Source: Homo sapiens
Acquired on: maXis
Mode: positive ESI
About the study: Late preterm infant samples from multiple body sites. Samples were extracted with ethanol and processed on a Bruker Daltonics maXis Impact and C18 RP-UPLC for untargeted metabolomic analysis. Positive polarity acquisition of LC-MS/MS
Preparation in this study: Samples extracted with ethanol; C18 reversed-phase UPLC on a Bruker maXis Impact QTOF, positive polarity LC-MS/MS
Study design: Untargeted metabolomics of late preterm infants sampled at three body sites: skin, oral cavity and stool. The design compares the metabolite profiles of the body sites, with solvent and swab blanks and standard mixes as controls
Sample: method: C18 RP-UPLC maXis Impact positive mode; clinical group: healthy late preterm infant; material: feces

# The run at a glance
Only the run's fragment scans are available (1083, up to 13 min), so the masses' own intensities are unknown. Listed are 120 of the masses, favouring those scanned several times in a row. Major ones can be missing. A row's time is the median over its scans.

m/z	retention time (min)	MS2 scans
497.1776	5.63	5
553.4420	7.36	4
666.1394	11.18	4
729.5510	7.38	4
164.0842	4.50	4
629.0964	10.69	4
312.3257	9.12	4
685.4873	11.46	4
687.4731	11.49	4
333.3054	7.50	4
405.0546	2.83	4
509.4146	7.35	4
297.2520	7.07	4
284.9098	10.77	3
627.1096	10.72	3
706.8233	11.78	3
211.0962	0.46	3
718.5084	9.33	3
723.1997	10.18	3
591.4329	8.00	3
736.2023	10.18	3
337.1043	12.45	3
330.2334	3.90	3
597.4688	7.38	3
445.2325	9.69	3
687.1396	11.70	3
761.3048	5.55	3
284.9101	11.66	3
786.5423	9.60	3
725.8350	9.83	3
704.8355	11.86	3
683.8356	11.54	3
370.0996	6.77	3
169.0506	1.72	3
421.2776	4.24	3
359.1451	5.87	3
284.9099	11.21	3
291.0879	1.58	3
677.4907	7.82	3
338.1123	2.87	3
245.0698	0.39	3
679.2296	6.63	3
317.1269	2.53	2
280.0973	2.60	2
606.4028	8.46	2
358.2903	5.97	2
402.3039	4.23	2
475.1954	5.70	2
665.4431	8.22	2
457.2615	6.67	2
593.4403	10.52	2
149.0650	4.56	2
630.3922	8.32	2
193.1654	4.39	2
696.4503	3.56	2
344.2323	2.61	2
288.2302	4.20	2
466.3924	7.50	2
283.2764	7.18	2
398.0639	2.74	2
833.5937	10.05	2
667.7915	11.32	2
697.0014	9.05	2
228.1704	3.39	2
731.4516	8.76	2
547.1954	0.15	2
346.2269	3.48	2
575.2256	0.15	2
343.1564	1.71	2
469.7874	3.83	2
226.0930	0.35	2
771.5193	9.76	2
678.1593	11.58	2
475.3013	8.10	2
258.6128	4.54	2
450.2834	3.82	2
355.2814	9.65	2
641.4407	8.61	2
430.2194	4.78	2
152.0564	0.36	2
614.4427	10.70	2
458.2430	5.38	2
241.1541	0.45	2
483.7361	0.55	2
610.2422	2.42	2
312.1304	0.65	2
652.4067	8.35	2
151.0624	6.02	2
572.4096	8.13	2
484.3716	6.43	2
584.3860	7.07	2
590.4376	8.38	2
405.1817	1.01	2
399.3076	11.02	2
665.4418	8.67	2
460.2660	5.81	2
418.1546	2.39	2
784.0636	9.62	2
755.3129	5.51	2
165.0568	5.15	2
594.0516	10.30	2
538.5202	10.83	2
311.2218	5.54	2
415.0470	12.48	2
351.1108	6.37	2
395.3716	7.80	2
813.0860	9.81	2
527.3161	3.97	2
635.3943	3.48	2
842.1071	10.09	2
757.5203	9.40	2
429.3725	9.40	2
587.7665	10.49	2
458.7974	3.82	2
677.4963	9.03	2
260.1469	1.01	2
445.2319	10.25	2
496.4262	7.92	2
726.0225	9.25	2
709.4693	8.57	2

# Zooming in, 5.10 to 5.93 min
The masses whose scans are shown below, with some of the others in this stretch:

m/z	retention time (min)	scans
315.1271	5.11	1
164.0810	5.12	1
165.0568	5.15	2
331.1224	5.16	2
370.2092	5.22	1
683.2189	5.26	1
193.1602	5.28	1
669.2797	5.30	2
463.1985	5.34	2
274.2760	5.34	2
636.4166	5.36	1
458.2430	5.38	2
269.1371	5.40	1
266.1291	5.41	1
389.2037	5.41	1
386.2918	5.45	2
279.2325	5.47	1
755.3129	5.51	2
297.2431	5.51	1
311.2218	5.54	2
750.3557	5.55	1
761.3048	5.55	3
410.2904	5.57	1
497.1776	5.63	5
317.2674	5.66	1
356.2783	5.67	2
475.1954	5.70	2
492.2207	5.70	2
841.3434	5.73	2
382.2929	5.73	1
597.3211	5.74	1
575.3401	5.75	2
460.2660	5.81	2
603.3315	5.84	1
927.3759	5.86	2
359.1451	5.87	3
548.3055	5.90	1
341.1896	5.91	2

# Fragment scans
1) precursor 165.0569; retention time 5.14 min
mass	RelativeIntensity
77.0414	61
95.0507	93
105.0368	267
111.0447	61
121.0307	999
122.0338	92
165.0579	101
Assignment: Ranked ion formulas (unconfirmed): C6H13O3S+ 0.43. By mass alone: 111.0447 C6H7O2+.

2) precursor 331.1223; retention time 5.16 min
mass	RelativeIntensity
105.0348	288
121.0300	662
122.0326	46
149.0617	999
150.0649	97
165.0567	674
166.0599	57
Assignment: Ranked ion formulas (unconfirmed): C16H19N4O2S+ 0.35.

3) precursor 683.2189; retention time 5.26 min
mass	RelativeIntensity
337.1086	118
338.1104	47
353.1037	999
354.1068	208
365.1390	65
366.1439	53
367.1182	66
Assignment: Ranked ion formulas (unconfirmed): C31H39O17+ 0.69. Top candidate: [M+H]+ of C31H38O17. Under C31H39O17+: assigned ions: 367.1182 C21H19O6+, 365.1390 C22H21O5+, 353.1037 C20H17O6+, 337.1086 C20H17O5+.

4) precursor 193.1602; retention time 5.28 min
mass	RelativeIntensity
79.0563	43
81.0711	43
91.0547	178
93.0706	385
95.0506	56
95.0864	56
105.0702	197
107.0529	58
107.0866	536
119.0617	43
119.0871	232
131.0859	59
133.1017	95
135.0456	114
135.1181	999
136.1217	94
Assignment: Composition C13H21O+; not identified further.

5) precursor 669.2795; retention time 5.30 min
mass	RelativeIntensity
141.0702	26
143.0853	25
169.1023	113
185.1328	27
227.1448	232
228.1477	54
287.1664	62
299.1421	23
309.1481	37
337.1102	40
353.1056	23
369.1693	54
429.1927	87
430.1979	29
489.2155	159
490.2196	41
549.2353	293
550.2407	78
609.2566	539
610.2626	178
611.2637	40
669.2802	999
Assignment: Level 4: C36H39F3N2O7 | [M+H]+.
Fragment ions: 489.2155: C30H28F3N2O+ (loss of C6H12O6) | 609.2566: C34H36F3N2O5+ (loss of C2H4O2) | 669.2802: precursor

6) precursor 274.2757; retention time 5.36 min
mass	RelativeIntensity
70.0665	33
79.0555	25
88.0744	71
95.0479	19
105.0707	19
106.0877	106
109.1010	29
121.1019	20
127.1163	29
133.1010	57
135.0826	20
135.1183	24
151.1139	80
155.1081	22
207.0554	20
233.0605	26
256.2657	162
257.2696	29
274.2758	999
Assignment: Tentative composition C16H36NO2+. This scan alone may not settle the call.

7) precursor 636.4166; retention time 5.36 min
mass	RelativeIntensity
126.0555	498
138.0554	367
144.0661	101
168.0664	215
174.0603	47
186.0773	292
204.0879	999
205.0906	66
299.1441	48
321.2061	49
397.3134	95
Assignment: By mass alone: 144.0661 C6H10NO3+, 138.0554 C7H8NO2+, 126.0555 C6H8NO2+.

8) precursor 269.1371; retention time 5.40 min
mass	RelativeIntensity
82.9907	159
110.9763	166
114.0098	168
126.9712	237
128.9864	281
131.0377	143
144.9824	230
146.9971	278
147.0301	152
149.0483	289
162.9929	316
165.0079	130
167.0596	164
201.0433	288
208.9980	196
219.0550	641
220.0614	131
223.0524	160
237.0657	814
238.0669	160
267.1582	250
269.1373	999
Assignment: Reads as calcium adduct ion (CaC8H25N2O5+).

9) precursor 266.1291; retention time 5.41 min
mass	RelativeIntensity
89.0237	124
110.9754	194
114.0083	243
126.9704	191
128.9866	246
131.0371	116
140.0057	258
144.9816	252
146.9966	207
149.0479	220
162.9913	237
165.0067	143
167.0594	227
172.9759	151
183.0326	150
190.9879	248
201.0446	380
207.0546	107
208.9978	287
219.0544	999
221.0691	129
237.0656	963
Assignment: Reads as calcium adduct ion (CaC9H24NO5+).

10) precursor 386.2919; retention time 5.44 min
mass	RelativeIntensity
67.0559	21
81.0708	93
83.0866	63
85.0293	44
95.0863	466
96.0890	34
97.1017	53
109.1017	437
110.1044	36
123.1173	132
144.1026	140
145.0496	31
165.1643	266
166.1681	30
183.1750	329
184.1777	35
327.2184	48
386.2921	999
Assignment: Ion C21H40NO5+, likely [M+H]+ of C21H39NO5; structure open.
Fragment ions: 81.0708: C6H9+ | 83.0866: C6H11+ | 85.0293: C4H5O2+ | 95.0863: C7H11+ | 97.1017: C7H13+ | 109.1017: C8H13+ | 123.1173: C9H15+ | 144.1026: C7H14NO2+ | 145.0496: C6H9O4+ | 165.1643: C12H21+ | 183.1750: C12H23O+ | 327.2184: C18H31O5+ (loss of C3H9N) | 386.2921: precursor

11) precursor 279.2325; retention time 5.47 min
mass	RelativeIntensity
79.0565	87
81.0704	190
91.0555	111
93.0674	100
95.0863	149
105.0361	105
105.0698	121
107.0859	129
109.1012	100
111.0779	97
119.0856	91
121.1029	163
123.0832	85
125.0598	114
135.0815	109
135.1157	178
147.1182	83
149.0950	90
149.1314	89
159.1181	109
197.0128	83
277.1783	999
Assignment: Tentative composition C18H31O2+. Some main peaks are unassigned, so the spectrum may be mixed.

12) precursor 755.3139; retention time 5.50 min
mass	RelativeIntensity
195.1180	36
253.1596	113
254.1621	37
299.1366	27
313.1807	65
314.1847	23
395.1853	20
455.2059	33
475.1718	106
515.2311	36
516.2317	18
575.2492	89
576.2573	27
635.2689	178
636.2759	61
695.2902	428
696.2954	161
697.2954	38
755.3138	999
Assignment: Tentative composition C34H52NaO17+.
Fragment ions: 195.1180: C15H15+ | 253.1596: C18H21O+ | 313.1807: C20H25O3+ | 755.3138: precursor

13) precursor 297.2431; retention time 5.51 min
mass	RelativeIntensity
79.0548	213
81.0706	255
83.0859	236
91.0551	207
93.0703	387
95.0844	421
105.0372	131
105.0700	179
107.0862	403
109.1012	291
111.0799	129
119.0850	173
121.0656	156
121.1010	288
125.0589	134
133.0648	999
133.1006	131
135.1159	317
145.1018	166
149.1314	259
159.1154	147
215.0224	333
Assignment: Composition C18H33O3+; not identified further.
Fragment ions: 79.0548: C6H7+ | 81.0706: C6H9+ | 83.0859: C6H11+ | 91.0551: C7H7+ | 93.0703: C7H9+ | 95.0844: C7H11+ | 105.0700: C8H9+ | 107.0862: C8H11+ (loss of C10H22O3) | 109.1012: C8H13+ (loss of C10H20O3) | 111.0799: C7H11O+ (loss of C11H22O2) | 119.0850: C9H11+ | 121.0656: C8H9O+ | 121.1010: C9H13+ (loss of C9H20O3) | 125.0589: C7H9O2+ (loss of C11H24O) | 133.0648: C9H9O+ | 133.1006: C10H13+ | 135.1159: C10H15+ (loss of C8H18O3) | 145.1018: C11H13+ | 149.1314: C11H17+ (loss of C7H16O3) | 159.1154: C12H15+

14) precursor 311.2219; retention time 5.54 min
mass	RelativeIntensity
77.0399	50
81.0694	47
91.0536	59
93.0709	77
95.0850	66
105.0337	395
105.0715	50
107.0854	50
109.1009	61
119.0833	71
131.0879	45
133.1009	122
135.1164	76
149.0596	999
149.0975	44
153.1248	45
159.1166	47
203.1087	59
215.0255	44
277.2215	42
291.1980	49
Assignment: Tentative composition C18H31O4+.
Fragment ions: 81.0694: C6H9+ | 91.0536: C7H7+ | 93.0709: C7H9+ | 95.0850: C7H11+ | 105.0337: C7H5O+ | 107.0854: C8H11+ | 109.1009: C8H13+ | 133.1009: C10H13+ (loss of C8H18O4) | 135.1164: C10H15+ (loss of C8H16O4) | 149.0596: C9H9O2+ | 159.1166: C12H15+

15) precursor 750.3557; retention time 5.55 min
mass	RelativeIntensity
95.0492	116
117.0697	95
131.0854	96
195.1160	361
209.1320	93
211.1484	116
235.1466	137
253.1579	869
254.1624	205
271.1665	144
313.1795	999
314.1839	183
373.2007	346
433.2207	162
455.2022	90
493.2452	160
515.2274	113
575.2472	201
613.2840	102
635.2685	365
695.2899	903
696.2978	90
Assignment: By mass alone: 131.0854 C10H11+, 117.0697 C9H9+.

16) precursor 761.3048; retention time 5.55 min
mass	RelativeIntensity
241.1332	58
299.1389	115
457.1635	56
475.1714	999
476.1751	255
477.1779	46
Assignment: Ion C39H45N4O12+, likely [M+H]+ of C39H44N4O12; structure open. Likely class: Tetrapyrroles and derivatives.
Fragment ions: 241.1332: C15H17N2O+ | 299.1389: C17H19N2O3+
Chance of each structure for C39H44N4O12 [M+H]+: 22% Bilirubin glucuronide, C=CC1=C(C)C(=Cc2[nH]c(Cc3[nH]c(C=C4NC(=O)C(C)=C4C=C)c(C)c3CCC(=O)O)c(CCC(=O)OC3OC(C(=O)O)C(O)C(O)C3O)c2C)NC1=O | 13% mono(glucosyluronic acid)bilirubin, C=CC1=C(C)C(=Cc2[nH]c(Cc3[nH]c(C=C4NC(=O)C(C)=C4C=C)c(C)c3CCC(=O)OC3OC(C(=O)O)C(O)C(O)C3O)c(CCC(=O)O)c2C)NC1=O | 12% C=CC1=C(C)C(=Cc2[nH]c(Cc3[nH]c(C=C4NC(=O)C(C)=C4C=C)c(C)c3CCC(=O)O)c(CCC(=O)OC3C(O)OC(C(=O)O)C(O)C3O)c2C)NC1=O | 4% C=CC1=C(C)C(=Cc2[nH]c(Cc3[nH]c(C=C4NC(=O)C(C)=C4C=C)c(C)c3CCC(=O)OC3C(O)C(O)OC(C(=O)O)C3O)c(CCC(=O)O)c2C)NC1=O | 3% C=CC1=C(C)C(=Cc2[nH]c(Cc3[nH]c(C=C4NC(=O)C(C)=C4C=C)c(C)c3CCC(=O)O)c(CCC(=O)OC3C(O)C(O)OC(C(=O)O)C3O)c2C)NC1=O | 46% other

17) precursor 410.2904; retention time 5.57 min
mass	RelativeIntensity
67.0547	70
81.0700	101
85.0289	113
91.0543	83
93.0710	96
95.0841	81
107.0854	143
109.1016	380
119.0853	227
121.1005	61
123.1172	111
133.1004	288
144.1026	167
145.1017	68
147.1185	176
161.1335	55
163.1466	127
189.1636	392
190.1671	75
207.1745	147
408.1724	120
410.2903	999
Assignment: Ion C23H40NO5+, likely [M+H]+ of C23H39NO5; structure open.
Fragment ions: 67.0547: C5H7+ | 81.0700: C6H9+ | 85.0289: C4H5O2+ | 91.0543: C7H7+ | 93.0710: C7H9+ | 107.0854: C8H11+ | 109.1016: C8H13+ | 119.0853: C9H11+ | 121.1005: C9H13+ | 123.1172: C9H15+ | 133.1004: C10H13+ | 144.1026: C7H14NO2+ | 145.1017: C11H13+ | 161.1335: C12H17+ | 189.1636: C14H21+ | 207.1745: C14H23O+ | 410.2903: precursor

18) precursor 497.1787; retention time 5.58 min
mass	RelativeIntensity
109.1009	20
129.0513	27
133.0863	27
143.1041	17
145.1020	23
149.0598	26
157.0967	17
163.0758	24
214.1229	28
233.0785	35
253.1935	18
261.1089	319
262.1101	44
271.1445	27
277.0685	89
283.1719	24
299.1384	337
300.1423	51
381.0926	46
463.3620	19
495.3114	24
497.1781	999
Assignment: Ion C25H30NaO9+, likely [M+Na]+ of C25H30O9; structure open. Likely class: Benzene and substituted derivatives. This scan alone may not settle the call.
Fragment ions: 109.1009: C8H13+ | 129.0513: C4H10NaO3+ | 133.0863: C6H13O3+ | 145.1020: C11H13+ | 149.0598: C9H9O2+ | 163.0758: C10H11O2+ | 233.0785: C11H14NaO4+ | 261.1089: C13H18NaO4+ | 299.1384: C20H20NaO+ (loss of C5H10O8) | 381.0926: C19H18NaO7+ (loss of C6H12O2) | 497.1781: precursor

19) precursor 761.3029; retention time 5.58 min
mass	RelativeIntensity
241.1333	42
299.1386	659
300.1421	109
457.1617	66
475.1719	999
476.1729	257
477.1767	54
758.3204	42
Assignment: Ion C39H45N4O12+, likely [M+H]+ of C39H44N4O12; structure open. Likely class: Tetrapyrroles and derivatives.
Fragment ions: 241.1333: C15H17N2O+ | 299.1386: C17H19N2O3+
Chance of each structure for C39H44N4O12 [M+H]+: 22% Bilirubin glucuronide, C=CC1=C(C)C(=Cc2[nH]c(Cc3[nH]c(C=C4NC(=O)C(C)=C4C=C)c(C)c3CCC(=O)O)c(CCC(=O)OC3OC(C(=O)O)C(O)C(O)C3O)c2C)NC1=O | 13% mono(glucosyluronic acid)bilirubin, C=CC1=C(C)C(=Cc2[nH]c(Cc3[nH]c(C=C4NC(=O)C(C)=C4C=C)c(C)c3CCC(=O)OC3OC(C(=O)O)C(O)C(O)C3O)c(CCC(=O)O)c2C)NC1=O | 12% C=CC1=C(C)C(=Cc2[nH]c(Cc3[nH]c(C=C4NC(=O)C(C)=C4C=C)c(C)c3CCC(=O)O)c(CCC(=O)OC3C(O)OC(C(=O)O)C(O)C3O)c2C)NC1=O | 4% C=CC1=C(C)C(=Cc2[nH]c(Cc3[nH]c(C=C4NC(=O)C(C)=C4C=C)c(C)c3CCC(=O)OC3C(O)C(O)OC(C(=O)O)C3O)c(CCC(=O)O)c2C)NC1=O | 3% C=CC1=C(C)C(=Cc2[nH]c(Cc3[nH]c(C=C4NC(=O)C(C)=C4C=C)c(C)c3CCC(=O)O)c(CCC(=O)OC3C(O)C(O)OC(C(=O)O)C3O)c2C)NC1=O | 46% other

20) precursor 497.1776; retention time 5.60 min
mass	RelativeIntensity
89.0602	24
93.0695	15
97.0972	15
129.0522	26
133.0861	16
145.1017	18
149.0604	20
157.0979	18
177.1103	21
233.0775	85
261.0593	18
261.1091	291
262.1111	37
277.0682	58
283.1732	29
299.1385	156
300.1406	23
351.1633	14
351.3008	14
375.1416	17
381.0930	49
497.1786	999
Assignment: Tentative composition C25H30NaO9+.
Fragment ions: 89.0602: C4H9O2+ | 93.0695: C7H9+ | 129.0522: C4H10NaO3+ | 133.0861: C6H13O3+ | 145.1017: C11H13+ | 149.0604: C9H9O2+ | 233.0775: C11H14NaO4+ | 261.1091: C13H18NaO4+ | 299.1385: C20H20NaO+ (loss of C5H10O8) | 381.0930: C19H18NaO7+ (loss of C6H12O2) | 497.1786: precursor

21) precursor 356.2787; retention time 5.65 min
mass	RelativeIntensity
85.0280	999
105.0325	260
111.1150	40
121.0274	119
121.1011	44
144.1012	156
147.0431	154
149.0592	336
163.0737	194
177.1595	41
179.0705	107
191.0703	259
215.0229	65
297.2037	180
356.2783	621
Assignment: [M+H]+ of CAR 13:1, C20H37NO4 (rule-based lipid annotation).
Fragment ions: 85.0280: C4H5O2+ | 105.0325: C7H5O+ | 121.0274: C7H5O2+ | 121.1011: C9H13+ | 144.1012: C7H14NO2+ | 147.0431: C9H7O2+ | 149.0592: C9H9O2+ | 179.0705: C10H11O3+ | 297.2037: C17H29O4+ (loss of C3H9N) | 356.2783: precursor

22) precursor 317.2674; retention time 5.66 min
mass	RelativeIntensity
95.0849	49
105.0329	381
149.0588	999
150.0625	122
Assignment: Ion C18H37O4+, likely [M+H]+ of C18H36O4; structure open.

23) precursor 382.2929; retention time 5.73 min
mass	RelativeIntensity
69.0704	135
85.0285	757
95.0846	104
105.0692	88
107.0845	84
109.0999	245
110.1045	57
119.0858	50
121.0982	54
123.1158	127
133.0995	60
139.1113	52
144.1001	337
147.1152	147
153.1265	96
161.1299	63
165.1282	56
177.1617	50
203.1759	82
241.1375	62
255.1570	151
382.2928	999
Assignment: Composition C22H40NO4+; not identified further.
Fragment ions: 69.0704: C5H9+ | 85.0285: C4H5O2+ | 95.0846: C7H11+ | 105.0692: C8H9+ | 107.0845: C8H11+ | 109.0999: C8H13+ | 119.0858: C9H11+ | 123.1158: C9H15+ | 139.1113: C9H15O+ | 153.1265: C10H17O+ | 165.1282: C11H17O+ | 255.1570: C14H23O4+ (loss of C8H17N) | 382.2928: precursor

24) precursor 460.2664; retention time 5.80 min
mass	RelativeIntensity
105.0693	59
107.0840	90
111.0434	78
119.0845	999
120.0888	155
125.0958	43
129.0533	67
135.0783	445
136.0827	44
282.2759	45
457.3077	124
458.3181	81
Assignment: Tentative composition C26H38NO6+. This scan alone may not settle the call.
Fragment ions: 105.0693: C8H9+ | 111.0434: C6H7O2+ | 119.0845: C9H11+ | 125.0958: C8H13O+ | 129.0533: C6H9O3+

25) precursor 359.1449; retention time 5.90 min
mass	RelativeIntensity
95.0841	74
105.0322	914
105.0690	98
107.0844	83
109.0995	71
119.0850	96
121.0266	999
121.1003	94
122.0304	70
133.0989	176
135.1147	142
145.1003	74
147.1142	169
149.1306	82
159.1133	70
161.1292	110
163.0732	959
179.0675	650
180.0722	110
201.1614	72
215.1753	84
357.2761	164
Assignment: Ranked ion formulas (unconfirmed): C18H24NaO6+ 0.08. By mass alone: 119.0850 C9H11+.

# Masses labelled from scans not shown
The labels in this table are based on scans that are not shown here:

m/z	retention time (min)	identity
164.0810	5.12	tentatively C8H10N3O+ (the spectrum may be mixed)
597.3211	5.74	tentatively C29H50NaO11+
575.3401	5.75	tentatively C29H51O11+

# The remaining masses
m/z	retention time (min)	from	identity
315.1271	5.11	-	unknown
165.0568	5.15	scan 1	unknown
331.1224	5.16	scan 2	unknown
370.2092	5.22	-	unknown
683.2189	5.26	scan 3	unknown
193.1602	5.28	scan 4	probably C13H21O+
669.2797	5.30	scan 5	probably C36H39F3N2O7 [M+H]+
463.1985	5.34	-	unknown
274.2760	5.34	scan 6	tentatively C16H36NO2+
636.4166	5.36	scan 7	unknown
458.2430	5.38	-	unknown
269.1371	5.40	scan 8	probably a calcium adduct ion
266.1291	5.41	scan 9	probably a calcium adduct ion
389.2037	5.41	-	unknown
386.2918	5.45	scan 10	probably C21H39NO5 [M+H]+
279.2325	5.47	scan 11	tentatively C18H31O2+ (the spectrum may be mixed)
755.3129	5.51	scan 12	tentatively C34H52NaO17+
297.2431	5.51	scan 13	C18H33O3+
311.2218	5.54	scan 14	tentatively C18H31O4+
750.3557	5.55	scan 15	unknown
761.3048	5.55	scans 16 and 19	probably C39H44N4O12 [M+H]+
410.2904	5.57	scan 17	probably C23H39NO5 [M+H]+
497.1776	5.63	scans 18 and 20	probably C25H30O9 [M+Na]+
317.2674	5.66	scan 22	probably C18H36O4 [M+H]+
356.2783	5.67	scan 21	CAR 13:1, C20H37NO4 [M+H]+
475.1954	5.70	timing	probably [M+H]+ of the molecule that gives 497.1776 (C25H30O9)
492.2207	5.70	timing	probably [M+NH4]+ of the molecule that gives 497.1776 (C25H30O9)
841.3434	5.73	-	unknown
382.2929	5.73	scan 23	C22H40NO4+
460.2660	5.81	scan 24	tentatively C26H38NO6+
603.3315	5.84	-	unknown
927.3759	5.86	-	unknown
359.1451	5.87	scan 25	unknown
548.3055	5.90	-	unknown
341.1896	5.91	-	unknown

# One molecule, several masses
- At 5.63 min, 3 masses probably come from one molecule, C25H30O9: 497.1776 [M+Na]+, 475.1954 [M+H]+ and 492.2207 [M+NH4]+.